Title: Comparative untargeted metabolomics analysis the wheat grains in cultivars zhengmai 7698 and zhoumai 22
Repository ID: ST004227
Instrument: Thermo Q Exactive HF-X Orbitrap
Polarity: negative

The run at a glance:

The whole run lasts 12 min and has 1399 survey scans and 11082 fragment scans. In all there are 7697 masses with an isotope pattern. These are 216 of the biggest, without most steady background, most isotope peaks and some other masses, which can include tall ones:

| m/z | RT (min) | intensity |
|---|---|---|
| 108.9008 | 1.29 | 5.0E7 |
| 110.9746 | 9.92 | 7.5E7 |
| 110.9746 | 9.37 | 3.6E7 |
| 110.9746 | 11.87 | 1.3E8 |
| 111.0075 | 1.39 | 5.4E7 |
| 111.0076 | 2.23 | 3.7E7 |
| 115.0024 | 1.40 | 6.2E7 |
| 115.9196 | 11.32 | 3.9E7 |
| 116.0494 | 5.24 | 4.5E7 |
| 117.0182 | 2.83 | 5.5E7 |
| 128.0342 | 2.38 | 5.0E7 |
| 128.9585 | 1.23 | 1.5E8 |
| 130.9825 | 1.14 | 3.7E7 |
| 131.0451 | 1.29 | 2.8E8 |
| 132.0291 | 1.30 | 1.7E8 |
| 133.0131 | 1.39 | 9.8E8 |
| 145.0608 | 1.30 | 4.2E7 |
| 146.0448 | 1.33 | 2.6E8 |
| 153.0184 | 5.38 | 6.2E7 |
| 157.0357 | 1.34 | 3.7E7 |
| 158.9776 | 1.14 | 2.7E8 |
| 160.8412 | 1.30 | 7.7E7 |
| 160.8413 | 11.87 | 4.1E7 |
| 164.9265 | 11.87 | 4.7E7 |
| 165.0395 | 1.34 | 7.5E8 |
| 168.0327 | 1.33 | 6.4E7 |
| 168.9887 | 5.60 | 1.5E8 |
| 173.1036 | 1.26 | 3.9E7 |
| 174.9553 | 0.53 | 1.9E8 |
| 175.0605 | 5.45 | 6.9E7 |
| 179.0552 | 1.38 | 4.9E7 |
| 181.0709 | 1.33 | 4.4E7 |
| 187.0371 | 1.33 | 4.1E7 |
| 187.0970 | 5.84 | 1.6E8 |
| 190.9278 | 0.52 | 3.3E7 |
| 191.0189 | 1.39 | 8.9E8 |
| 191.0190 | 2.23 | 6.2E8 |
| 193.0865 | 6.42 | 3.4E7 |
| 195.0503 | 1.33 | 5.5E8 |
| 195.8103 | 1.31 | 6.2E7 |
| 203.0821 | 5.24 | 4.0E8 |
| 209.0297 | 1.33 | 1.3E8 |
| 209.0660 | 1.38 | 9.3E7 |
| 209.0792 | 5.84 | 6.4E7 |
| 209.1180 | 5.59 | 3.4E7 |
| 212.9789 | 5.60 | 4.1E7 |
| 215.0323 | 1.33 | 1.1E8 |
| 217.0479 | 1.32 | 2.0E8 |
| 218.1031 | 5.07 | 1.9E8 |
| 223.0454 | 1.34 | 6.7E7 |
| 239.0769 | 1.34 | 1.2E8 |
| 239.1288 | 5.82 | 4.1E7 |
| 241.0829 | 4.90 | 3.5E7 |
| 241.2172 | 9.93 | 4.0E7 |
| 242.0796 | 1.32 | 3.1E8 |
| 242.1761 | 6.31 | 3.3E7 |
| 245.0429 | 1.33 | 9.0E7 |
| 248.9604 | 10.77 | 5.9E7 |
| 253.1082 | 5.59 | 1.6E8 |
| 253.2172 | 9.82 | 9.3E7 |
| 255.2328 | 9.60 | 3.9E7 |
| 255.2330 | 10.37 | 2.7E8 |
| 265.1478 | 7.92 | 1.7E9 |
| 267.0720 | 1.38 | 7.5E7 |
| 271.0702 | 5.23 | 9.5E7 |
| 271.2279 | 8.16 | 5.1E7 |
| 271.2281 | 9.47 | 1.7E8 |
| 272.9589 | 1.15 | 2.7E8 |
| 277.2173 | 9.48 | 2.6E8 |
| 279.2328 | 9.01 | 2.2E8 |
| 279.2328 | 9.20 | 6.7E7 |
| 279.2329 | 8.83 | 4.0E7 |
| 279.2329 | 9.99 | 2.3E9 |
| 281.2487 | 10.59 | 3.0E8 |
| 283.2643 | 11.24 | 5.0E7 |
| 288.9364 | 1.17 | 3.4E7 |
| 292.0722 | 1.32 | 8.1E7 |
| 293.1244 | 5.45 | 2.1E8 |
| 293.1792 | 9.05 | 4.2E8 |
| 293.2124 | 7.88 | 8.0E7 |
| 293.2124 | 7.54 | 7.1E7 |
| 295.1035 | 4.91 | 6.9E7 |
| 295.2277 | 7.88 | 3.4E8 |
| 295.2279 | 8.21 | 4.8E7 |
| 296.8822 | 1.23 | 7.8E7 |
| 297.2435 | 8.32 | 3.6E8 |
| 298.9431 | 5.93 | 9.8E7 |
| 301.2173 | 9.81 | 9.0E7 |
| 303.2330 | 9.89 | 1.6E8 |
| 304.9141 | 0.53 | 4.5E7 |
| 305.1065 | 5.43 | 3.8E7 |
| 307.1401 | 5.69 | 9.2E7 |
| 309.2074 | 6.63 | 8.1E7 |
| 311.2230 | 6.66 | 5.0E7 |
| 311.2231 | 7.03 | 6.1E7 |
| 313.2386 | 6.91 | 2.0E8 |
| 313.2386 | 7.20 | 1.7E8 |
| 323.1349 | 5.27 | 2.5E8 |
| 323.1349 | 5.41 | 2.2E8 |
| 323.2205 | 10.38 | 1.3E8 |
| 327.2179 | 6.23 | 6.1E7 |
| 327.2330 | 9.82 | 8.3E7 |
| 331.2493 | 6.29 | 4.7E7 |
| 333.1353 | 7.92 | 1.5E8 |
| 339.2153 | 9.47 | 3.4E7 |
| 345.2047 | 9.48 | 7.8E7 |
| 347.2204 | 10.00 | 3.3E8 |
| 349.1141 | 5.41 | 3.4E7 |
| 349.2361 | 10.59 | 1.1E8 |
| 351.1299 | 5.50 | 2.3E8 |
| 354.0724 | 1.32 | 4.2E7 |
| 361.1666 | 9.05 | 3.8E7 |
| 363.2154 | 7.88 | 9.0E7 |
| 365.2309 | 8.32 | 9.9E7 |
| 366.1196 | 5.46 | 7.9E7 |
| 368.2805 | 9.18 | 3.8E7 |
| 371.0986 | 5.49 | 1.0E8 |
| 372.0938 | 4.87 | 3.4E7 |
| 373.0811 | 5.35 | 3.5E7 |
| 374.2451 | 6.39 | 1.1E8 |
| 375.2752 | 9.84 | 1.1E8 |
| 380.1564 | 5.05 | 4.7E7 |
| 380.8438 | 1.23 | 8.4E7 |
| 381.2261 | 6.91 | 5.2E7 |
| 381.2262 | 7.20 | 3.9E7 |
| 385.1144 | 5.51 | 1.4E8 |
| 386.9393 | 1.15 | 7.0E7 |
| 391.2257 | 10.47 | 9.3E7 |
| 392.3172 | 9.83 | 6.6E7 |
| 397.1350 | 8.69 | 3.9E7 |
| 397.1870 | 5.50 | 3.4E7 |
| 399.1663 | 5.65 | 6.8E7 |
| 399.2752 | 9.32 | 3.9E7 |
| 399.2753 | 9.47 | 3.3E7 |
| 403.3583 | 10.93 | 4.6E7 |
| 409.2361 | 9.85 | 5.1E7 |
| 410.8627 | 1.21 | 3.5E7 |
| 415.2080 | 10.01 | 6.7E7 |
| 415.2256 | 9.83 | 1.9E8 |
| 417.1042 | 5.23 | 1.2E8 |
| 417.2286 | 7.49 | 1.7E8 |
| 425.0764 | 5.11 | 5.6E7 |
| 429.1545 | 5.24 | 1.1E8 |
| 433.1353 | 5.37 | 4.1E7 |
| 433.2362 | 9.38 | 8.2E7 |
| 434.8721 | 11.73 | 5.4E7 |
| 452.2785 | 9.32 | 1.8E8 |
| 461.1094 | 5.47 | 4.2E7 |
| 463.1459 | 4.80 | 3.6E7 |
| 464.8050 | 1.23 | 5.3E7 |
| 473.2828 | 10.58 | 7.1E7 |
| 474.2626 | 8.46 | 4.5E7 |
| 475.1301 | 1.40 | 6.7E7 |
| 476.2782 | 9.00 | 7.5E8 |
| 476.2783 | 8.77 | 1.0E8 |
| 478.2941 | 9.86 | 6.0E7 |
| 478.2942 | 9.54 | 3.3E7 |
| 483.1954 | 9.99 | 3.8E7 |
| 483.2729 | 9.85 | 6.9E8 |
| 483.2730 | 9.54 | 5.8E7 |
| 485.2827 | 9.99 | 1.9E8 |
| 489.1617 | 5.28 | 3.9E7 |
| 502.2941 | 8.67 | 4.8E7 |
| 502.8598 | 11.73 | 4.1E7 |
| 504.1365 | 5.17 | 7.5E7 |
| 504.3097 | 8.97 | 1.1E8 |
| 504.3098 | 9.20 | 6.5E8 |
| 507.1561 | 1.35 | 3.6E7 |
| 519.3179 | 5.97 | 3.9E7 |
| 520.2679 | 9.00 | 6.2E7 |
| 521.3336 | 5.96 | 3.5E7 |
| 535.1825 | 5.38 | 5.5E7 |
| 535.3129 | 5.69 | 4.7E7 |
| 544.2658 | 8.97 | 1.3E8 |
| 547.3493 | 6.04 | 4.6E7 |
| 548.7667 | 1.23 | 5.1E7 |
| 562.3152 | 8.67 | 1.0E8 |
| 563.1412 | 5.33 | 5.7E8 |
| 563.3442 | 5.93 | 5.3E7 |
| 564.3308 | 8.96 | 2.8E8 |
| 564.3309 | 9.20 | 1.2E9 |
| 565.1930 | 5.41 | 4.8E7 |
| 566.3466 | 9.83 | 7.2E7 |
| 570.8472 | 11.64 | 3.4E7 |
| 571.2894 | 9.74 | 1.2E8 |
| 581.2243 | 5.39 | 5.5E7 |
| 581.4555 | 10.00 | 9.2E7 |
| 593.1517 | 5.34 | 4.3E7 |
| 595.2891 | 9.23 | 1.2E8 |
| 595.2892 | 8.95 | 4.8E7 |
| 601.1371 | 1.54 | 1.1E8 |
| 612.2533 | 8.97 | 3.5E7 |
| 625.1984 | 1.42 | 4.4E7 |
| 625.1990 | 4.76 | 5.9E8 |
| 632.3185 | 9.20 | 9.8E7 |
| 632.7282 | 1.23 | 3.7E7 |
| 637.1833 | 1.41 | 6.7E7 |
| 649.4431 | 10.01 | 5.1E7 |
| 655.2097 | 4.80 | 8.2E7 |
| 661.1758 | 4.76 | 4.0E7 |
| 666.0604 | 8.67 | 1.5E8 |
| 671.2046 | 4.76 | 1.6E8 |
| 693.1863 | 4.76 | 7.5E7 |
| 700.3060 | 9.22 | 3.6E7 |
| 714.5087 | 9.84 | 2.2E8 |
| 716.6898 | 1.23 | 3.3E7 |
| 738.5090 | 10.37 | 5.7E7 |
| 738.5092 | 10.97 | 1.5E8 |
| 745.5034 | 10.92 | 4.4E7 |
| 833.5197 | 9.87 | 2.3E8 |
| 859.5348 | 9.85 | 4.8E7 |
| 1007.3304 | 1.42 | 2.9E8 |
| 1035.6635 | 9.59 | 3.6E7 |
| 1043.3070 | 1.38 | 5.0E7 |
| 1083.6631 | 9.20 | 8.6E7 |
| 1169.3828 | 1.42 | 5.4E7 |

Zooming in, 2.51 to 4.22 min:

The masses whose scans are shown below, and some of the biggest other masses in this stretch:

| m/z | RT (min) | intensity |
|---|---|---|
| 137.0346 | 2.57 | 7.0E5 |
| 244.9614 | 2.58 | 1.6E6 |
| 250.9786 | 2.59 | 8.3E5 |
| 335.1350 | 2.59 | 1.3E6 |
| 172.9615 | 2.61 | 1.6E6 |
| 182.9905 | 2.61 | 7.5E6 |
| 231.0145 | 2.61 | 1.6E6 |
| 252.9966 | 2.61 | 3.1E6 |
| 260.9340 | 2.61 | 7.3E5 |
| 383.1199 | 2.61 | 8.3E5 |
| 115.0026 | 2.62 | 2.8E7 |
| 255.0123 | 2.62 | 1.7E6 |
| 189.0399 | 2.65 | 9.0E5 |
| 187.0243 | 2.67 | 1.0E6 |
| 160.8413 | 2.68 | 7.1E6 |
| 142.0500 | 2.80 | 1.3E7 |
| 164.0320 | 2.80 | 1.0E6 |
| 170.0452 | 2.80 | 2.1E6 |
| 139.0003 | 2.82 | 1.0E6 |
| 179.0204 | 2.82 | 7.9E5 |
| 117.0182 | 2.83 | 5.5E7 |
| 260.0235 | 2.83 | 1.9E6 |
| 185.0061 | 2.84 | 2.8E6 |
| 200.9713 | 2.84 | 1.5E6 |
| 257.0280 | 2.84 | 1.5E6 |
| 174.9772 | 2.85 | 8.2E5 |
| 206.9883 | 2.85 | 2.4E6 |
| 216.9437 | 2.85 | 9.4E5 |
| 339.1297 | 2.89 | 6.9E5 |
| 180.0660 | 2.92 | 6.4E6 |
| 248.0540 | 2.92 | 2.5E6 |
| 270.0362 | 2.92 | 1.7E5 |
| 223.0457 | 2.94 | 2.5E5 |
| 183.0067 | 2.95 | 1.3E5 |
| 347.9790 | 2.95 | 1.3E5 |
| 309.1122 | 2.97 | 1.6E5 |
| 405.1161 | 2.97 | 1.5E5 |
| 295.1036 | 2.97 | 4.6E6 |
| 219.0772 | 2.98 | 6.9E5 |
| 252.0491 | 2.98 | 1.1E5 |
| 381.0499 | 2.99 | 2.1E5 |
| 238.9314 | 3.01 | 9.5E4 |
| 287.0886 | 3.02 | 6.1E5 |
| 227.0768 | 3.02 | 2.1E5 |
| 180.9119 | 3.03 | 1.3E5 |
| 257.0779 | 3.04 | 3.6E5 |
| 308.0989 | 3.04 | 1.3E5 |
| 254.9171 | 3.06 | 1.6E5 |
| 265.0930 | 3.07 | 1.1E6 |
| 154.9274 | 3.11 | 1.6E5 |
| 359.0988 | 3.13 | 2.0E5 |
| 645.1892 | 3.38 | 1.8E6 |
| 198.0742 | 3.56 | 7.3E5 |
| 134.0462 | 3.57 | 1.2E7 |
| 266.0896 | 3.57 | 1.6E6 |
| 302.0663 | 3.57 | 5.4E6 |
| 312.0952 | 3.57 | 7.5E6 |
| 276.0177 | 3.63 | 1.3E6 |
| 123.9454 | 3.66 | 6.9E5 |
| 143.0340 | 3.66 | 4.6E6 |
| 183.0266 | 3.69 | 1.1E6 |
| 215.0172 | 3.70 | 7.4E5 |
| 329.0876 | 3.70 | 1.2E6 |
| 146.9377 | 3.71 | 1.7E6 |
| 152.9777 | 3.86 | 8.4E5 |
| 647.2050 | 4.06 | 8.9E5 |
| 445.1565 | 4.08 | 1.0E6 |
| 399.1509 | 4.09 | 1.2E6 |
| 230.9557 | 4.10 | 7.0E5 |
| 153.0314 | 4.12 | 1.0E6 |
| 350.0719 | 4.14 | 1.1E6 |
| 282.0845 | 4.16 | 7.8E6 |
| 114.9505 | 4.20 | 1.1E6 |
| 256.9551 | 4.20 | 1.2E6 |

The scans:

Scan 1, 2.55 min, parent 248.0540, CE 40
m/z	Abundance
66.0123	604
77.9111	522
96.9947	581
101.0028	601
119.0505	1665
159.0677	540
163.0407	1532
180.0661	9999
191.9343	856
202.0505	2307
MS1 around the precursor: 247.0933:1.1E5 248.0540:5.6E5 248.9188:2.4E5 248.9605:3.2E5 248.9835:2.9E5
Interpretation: The ion is C10H11NNaO5-. Another ion of the same compound would help confirm this.
Peak assignments:
- m/z 180.0661 C9H10NO3-

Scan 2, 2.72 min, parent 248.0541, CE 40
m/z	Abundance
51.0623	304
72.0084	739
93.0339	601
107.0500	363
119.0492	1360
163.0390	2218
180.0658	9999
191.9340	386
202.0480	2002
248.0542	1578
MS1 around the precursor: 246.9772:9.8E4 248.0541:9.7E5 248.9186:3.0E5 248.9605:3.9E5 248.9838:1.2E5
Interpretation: The ion is C10H11NNaO5-. Another ion of the same compound would help confirm this.
Peak assignments:
- m/z 72.0084 C2H2NO2-
- m/z 93.0339 C6H5O-
- m/z 119.0492 C8H7O-
- m/z 163.0390 C9H7O3-
- m/z 180.0658 C9H10NO3-
- m/z 202.0480 C9H9NNaO3-
- m/z 248.0542 precursor

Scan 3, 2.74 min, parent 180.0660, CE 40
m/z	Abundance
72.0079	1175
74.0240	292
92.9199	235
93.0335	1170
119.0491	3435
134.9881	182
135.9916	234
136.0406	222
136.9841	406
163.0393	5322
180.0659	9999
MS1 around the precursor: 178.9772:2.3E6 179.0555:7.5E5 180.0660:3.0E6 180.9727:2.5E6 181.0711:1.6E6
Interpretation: [M-H]-, C9H11NO3, NC(Cc1ccc(O)cc1)C(=O)O, Tyrosine [level 2].
Peak assignments:
- m/z 72.0079 C2H2NO2-
- m/z 93.0335 C6H5O-
- m/z 119.0491 C8H7O-
- m/z 163.0393 C9H7O3-
- m/z 180.0659 precursor

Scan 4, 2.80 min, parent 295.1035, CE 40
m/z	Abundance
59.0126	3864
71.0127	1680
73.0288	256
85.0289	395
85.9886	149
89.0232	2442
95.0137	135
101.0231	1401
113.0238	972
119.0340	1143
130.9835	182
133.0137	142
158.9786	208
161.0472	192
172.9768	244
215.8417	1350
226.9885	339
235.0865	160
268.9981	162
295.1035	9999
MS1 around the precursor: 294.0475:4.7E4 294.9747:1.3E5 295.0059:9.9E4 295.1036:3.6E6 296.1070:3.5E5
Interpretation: Likely formula C11H20O9 ([M-H]-, ion C11H19O9-).
Peak assignments:
- m/z 59.0126 C2H3O2-
- m/z 71.0127 C3H3O2-
- m/z 73.0288 C3H5O2-
- m/z 85.0289 C4H5O2-
- m/z 89.0232 C3H5O3-
- m/z 101.0231 C4H5O3-
- m/z 113.0238 C5H5O3-
- m/z 119.0340 C4H7O4-
- m/z 295.1035 precursor

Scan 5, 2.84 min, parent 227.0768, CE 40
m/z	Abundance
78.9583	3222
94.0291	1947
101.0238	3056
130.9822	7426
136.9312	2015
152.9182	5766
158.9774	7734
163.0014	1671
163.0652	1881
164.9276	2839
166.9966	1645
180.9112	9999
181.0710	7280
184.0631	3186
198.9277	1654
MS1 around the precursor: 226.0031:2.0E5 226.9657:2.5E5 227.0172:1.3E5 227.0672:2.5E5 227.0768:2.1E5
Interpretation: Best ion formula, uncertain: C7H15O8-. A better scan would help confirm this. Some main peaks are unassigned, so the spectrum may be mixed. The spectrum may be mixed.

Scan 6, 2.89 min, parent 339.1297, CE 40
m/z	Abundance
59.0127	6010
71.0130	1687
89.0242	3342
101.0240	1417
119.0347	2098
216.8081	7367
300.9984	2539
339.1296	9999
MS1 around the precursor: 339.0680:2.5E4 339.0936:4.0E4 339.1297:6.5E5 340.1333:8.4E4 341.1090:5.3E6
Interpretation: Likely formula C13H24O10 ([M-H]-, ion C13H23O10-).
Chance of each structure for C13H24O10 [M-H]-:
- CC1OC(COC2OC(CO)C(O)C(O)C2O)C(O)C(O)C1O: 16%
- CC1C(OC2OC(CO)C(O)C(O)C2O)OC(CO)C(O)C1O: 11%
- CCC1(O)OC(CO)C(O)C1OC1OC(CO)C(O)C(O)C1O: 8%
- COC1CC(O)C(O)C(COC2OC(CO)C(O)C(O)C2O)O1: 7%
- CC1C(CO)OC(OC2OC(CO)C(O)C(O)C2O)C(O)C1O: 6%
- not listed: 52%
Peak assignments:
- m/z 59.0127 C2H3O2-
- m/z 71.0130 C3H3O2-
- m/z 89.0242 C3H5O3-
- m/z 101.0240 C4H5O3-
- m/z 119.0347 C4H7O4-
- m/z 339.1296 precursor

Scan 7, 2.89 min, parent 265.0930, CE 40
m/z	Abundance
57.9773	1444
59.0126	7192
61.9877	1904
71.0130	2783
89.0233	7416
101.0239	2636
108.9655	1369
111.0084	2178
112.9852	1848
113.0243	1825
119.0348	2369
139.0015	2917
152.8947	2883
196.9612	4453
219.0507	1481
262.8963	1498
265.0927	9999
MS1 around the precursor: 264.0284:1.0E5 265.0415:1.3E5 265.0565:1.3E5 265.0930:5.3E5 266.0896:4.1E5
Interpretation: The ion is C10H17O8-.
Peak assignments:
- m/z 59.0126 C2H3O2-
- m/z 71.0130 C3H3O2-
- m/z 89.0233 C3H5O3-
- m/z 101.0239 C4H5O3-
- m/z 111.0084 C5H3O3-
- m/z 113.0243 C5H5O3-
- m/z 119.0348 C4H7O4-
- m/z 219.0507 C8H11O7-
- m/z 265.0927 precursor

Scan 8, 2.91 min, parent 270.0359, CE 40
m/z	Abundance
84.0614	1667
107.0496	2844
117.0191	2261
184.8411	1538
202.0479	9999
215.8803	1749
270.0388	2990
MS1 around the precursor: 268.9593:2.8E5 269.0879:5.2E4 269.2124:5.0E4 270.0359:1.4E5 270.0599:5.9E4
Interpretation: No confident formula. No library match. The spectrum may be mixed.

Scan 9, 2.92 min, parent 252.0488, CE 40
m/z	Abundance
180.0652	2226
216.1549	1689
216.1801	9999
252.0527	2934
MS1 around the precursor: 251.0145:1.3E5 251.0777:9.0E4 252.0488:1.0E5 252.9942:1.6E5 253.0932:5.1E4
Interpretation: Best ion formula, uncertain: C9H11NNaO6-. Another ion of the same compound would help confirm this. Some main peaks are unassigned, so the spectrum may be mixed.

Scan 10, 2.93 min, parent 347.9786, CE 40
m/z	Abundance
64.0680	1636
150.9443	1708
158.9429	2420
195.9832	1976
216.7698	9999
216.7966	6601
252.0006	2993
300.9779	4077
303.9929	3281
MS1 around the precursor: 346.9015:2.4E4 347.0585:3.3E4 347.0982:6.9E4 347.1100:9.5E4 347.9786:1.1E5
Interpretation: Likely inorganic or metal-containing ion.

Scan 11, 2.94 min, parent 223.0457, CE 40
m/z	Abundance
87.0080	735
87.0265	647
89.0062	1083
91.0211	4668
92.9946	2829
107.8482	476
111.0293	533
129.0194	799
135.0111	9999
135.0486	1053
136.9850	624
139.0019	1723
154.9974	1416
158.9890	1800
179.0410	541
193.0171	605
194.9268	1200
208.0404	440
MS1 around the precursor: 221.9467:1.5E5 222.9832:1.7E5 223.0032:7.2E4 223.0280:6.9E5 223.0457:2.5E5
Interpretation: Best ion formula, uncertain: C7H11O8-. Another ion of the same compound would help confirm this. Some main peaks are unassigned, so the spectrum may be mixed. The spectrum may be mixed.

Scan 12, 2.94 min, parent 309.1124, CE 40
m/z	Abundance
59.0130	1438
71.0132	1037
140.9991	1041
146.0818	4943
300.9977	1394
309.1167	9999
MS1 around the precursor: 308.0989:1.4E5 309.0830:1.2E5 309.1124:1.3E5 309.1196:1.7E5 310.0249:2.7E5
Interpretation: No confident formula. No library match. The spectrum may be mixed.

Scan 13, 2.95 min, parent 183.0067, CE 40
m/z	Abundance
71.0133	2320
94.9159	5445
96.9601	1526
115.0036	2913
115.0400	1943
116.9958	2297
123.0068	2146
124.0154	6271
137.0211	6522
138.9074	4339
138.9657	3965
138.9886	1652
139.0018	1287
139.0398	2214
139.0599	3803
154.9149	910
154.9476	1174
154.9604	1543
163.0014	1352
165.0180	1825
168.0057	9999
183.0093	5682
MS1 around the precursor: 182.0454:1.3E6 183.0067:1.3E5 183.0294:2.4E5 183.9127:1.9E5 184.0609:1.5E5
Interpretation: No confident formula. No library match. The spectrum may be mixed.

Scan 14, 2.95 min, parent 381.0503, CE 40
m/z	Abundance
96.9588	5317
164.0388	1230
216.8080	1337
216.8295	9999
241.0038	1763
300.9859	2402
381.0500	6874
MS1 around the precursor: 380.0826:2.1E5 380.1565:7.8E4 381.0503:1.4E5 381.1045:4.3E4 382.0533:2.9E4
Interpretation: Likely inorganic or metal-containing ion. A better scan would help confirm this.

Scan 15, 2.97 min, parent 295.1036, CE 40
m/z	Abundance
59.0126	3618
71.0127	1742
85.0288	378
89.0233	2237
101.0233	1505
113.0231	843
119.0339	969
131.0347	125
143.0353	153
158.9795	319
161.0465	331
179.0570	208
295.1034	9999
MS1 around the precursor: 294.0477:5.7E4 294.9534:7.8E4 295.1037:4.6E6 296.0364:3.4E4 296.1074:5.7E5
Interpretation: Likely formula C11H20O9 ([M-H]-, ion C11H19O9-).
Peak assignments:
- m/z 59.0126 C2H3O2-
- m/z 71.0127 C3H3O2-
- m/z 85.0288 C4H5O2-
- m/z 89.0233 C3H5O3-
- m/z 101.0233 C4H5O3-
- m/z 113.0231 C5H5O3-
- m/z 119.0339 C4H7O4-
- m/z 295.1034 precursor

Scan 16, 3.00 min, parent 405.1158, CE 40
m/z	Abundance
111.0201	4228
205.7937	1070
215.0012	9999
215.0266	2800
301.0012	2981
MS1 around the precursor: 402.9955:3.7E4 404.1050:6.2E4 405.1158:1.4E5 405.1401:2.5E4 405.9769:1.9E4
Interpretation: Ranked ion formulas (unconfirmed): C19H22ClN4O2S-, score 0.67. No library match.

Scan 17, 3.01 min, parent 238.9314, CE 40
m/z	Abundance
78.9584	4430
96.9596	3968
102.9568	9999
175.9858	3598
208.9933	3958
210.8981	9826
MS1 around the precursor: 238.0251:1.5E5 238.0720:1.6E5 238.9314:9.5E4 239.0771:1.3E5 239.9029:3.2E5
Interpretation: Likely inorganic or metal-containing ion. The spectrum may be mixed.

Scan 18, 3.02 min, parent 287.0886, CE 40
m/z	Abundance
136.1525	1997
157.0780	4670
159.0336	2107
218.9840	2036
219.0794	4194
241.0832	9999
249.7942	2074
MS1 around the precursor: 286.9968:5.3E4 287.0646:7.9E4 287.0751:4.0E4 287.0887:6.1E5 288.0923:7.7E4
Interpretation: Best ion formula, uncertain: C11H15N2O7-. A better scan would help confirm this.

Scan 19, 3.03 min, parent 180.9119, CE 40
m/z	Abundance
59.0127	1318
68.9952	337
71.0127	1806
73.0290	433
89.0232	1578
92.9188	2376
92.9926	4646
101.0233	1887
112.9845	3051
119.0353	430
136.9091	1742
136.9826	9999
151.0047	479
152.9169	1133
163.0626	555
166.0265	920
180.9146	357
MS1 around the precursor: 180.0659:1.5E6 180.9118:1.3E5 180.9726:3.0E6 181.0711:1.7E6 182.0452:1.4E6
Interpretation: No confident formula. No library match. The spectrum may be mixed.

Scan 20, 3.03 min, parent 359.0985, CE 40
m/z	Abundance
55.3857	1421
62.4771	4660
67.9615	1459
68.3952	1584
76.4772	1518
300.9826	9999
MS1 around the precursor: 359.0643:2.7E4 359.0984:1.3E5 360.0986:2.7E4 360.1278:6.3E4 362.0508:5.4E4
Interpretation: Best ion formula, uncertain: C15H19O10-. A better scan would help confirm this. Some main peaks are unassigned, so the spectrum may be mixed.

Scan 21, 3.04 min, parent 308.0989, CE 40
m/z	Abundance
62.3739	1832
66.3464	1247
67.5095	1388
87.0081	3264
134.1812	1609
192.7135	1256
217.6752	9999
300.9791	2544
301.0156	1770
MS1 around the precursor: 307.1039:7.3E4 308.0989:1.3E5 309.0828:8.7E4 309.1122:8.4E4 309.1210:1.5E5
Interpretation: The ion is C11H18NO9-. Some main peaks are unassigned, so the spectrum may be mixed.

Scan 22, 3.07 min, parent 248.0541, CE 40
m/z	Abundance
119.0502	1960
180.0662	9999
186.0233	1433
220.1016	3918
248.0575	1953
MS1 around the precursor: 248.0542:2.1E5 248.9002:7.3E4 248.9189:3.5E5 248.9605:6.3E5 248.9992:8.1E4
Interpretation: This mass peaks at the same time as that of scan 3, and together they fit one molecule, C9H11NO3, as [M-H]- there and [M-H+HCOONa]- here. That would make the ion C10H11NNaO5-.
Peak assignments:
- m/z 119.0502 C8H7O-
- m/z 180.0662 C9H10NO3-

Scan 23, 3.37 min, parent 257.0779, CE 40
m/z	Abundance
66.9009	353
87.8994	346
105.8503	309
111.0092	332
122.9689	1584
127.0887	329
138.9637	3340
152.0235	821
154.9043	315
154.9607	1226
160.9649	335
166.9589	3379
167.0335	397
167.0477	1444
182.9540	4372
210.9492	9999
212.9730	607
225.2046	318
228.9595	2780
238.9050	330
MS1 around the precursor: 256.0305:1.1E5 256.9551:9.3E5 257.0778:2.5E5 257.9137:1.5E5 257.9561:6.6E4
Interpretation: Likely inorganic or metal-containing ion. The spectrum may be mixed.

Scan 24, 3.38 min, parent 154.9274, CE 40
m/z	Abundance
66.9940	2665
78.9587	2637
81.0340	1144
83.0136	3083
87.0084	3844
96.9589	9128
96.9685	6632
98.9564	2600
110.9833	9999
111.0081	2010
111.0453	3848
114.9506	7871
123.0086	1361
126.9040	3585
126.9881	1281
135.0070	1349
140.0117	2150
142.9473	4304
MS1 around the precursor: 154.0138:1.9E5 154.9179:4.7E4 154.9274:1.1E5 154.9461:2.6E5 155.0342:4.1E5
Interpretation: No confident formula. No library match. The spectrum may be mixed.

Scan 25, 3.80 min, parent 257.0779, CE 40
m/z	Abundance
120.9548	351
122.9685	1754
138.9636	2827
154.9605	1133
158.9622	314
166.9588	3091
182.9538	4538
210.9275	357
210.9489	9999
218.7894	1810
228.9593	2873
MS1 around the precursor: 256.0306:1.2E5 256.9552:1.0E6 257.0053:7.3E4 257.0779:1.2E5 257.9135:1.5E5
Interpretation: Likely inorganic or metal-containing ion. The spectrum may be mixed.

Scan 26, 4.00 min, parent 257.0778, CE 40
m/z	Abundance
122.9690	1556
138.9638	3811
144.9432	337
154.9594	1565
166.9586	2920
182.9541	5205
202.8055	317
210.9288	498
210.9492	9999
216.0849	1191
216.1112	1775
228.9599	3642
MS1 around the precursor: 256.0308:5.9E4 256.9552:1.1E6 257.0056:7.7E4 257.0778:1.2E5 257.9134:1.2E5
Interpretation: Likely inorganic or metal-containing ion. The spectrum may be mixed.

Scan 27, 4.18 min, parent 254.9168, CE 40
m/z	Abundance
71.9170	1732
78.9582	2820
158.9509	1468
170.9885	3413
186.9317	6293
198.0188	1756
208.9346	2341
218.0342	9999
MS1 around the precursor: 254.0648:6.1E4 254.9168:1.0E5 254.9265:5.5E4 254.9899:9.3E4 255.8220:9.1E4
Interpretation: Likely inorganic or metal-containing ion. A better scan would help confirm this. The spectrum may be mixed.

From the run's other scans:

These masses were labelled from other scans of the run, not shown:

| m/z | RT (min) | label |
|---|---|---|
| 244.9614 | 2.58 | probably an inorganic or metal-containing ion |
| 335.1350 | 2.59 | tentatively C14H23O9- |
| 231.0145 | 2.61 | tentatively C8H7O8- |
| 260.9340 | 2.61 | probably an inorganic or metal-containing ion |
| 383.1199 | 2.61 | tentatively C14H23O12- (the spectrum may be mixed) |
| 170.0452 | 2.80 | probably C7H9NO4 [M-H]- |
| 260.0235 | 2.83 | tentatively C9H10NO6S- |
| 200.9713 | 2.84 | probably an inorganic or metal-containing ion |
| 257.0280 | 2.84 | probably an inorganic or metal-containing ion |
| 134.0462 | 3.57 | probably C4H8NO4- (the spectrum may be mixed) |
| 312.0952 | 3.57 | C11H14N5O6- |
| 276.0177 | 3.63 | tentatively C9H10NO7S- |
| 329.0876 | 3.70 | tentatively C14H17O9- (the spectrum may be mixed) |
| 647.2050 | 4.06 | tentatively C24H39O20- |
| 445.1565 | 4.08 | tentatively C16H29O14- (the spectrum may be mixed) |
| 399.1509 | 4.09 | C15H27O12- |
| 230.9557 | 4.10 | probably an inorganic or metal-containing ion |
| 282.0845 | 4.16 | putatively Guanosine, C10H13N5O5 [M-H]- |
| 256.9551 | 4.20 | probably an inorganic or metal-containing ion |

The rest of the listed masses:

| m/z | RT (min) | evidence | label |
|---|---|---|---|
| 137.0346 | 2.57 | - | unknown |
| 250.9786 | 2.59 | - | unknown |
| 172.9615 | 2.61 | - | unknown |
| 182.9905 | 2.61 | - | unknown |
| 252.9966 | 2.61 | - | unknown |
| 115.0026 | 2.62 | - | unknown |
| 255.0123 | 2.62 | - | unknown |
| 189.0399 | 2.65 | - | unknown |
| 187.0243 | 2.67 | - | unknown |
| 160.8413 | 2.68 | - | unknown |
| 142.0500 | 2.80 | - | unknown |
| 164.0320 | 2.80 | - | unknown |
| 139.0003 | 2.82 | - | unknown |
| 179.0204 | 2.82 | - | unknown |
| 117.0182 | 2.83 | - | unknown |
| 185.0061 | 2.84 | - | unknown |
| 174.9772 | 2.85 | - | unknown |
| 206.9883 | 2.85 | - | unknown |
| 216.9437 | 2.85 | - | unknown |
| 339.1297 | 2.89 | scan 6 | probably C13H24O10 [M-H]- |
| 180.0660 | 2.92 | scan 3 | putatively Tyrosine, C9H11NO3 [M-H]- |
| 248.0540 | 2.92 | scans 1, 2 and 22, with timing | probably [M-H+HCOONa]- of the molecule that gives 180.0660 (putatively Tyrosine) |
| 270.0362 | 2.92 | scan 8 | unknown |
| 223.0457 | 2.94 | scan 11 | tentatively C7H11O8- (the spectrum may be mixed) |
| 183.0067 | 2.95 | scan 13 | unknown |
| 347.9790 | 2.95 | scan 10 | probably an inorganic or metal-containing ion |
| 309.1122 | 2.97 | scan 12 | unknown |
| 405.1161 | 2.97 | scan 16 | unknown |
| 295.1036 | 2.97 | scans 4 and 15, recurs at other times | probably C11H20O9 [M-H]- (perhaps background, or a peak's tail) |
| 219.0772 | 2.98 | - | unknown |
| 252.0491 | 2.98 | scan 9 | tentatively C9H11NNaO6- (the spectrum may be mixed) |
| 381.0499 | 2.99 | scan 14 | probably an inorganic or metal-containing ion |
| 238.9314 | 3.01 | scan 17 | probably an inorganic or metal-containing ion |
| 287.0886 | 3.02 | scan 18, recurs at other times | tentatively C11H15N2O7- (perhaps background, or a peak's tail) |
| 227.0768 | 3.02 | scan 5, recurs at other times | tentatively C7H15O8- (the spectrum may be mixed) (perhaps background, or a peak's tail) |
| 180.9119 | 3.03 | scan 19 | unknown |
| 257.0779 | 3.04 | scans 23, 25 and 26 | probably an inorganic or metal-containing ion |
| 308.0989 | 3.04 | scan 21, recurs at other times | probably C11H18NO9- (the spectrum may be mixed) (perhaps background, or a peak's tail) |
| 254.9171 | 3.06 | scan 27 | probably an inorganic or metal-containing ion |
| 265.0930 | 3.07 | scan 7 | C10H17O8- |
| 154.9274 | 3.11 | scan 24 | unknown |
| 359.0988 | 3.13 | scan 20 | tentatively C15H19O10- (the spectrum may be mixed) |
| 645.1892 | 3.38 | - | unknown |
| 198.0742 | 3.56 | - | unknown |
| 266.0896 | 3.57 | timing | probably [M-H]- of the molecule that gives 312.0952 (C10H13N5O4) |
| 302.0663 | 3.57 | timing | probably [M+Cl]- of the molecule that gives 312.0952 (C10H13N5O4) |
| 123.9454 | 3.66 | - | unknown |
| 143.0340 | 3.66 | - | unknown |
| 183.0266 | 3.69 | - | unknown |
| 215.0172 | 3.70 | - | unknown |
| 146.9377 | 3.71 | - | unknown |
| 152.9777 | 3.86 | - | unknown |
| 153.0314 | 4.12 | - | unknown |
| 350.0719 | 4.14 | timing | probably [M-H+HCOONa]- of the molecule that gives 282.0845 (putatively Guanosine) |
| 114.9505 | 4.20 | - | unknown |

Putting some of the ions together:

- At 2.92 min, 2 masses probably come from one molecule, putatively Tyrosine (C9H11NO3): 180.0660 [M-H]- and 248.0540 [M-H+HCOONa]-.
- At 3.57 min, 3 masses probably come from one molecule, C10H13N5O4: 312.0952 [M+HCOO]-, 266.0896 [M-H]- and 302.0663 [M+Cl]-.
- At 4.16 min, 2 masses probably come from one molecule, putatively Guanosine (C10H13N5O5): 282.0845 [M-H]- and 350.0719 [M-H+HCOONa]-.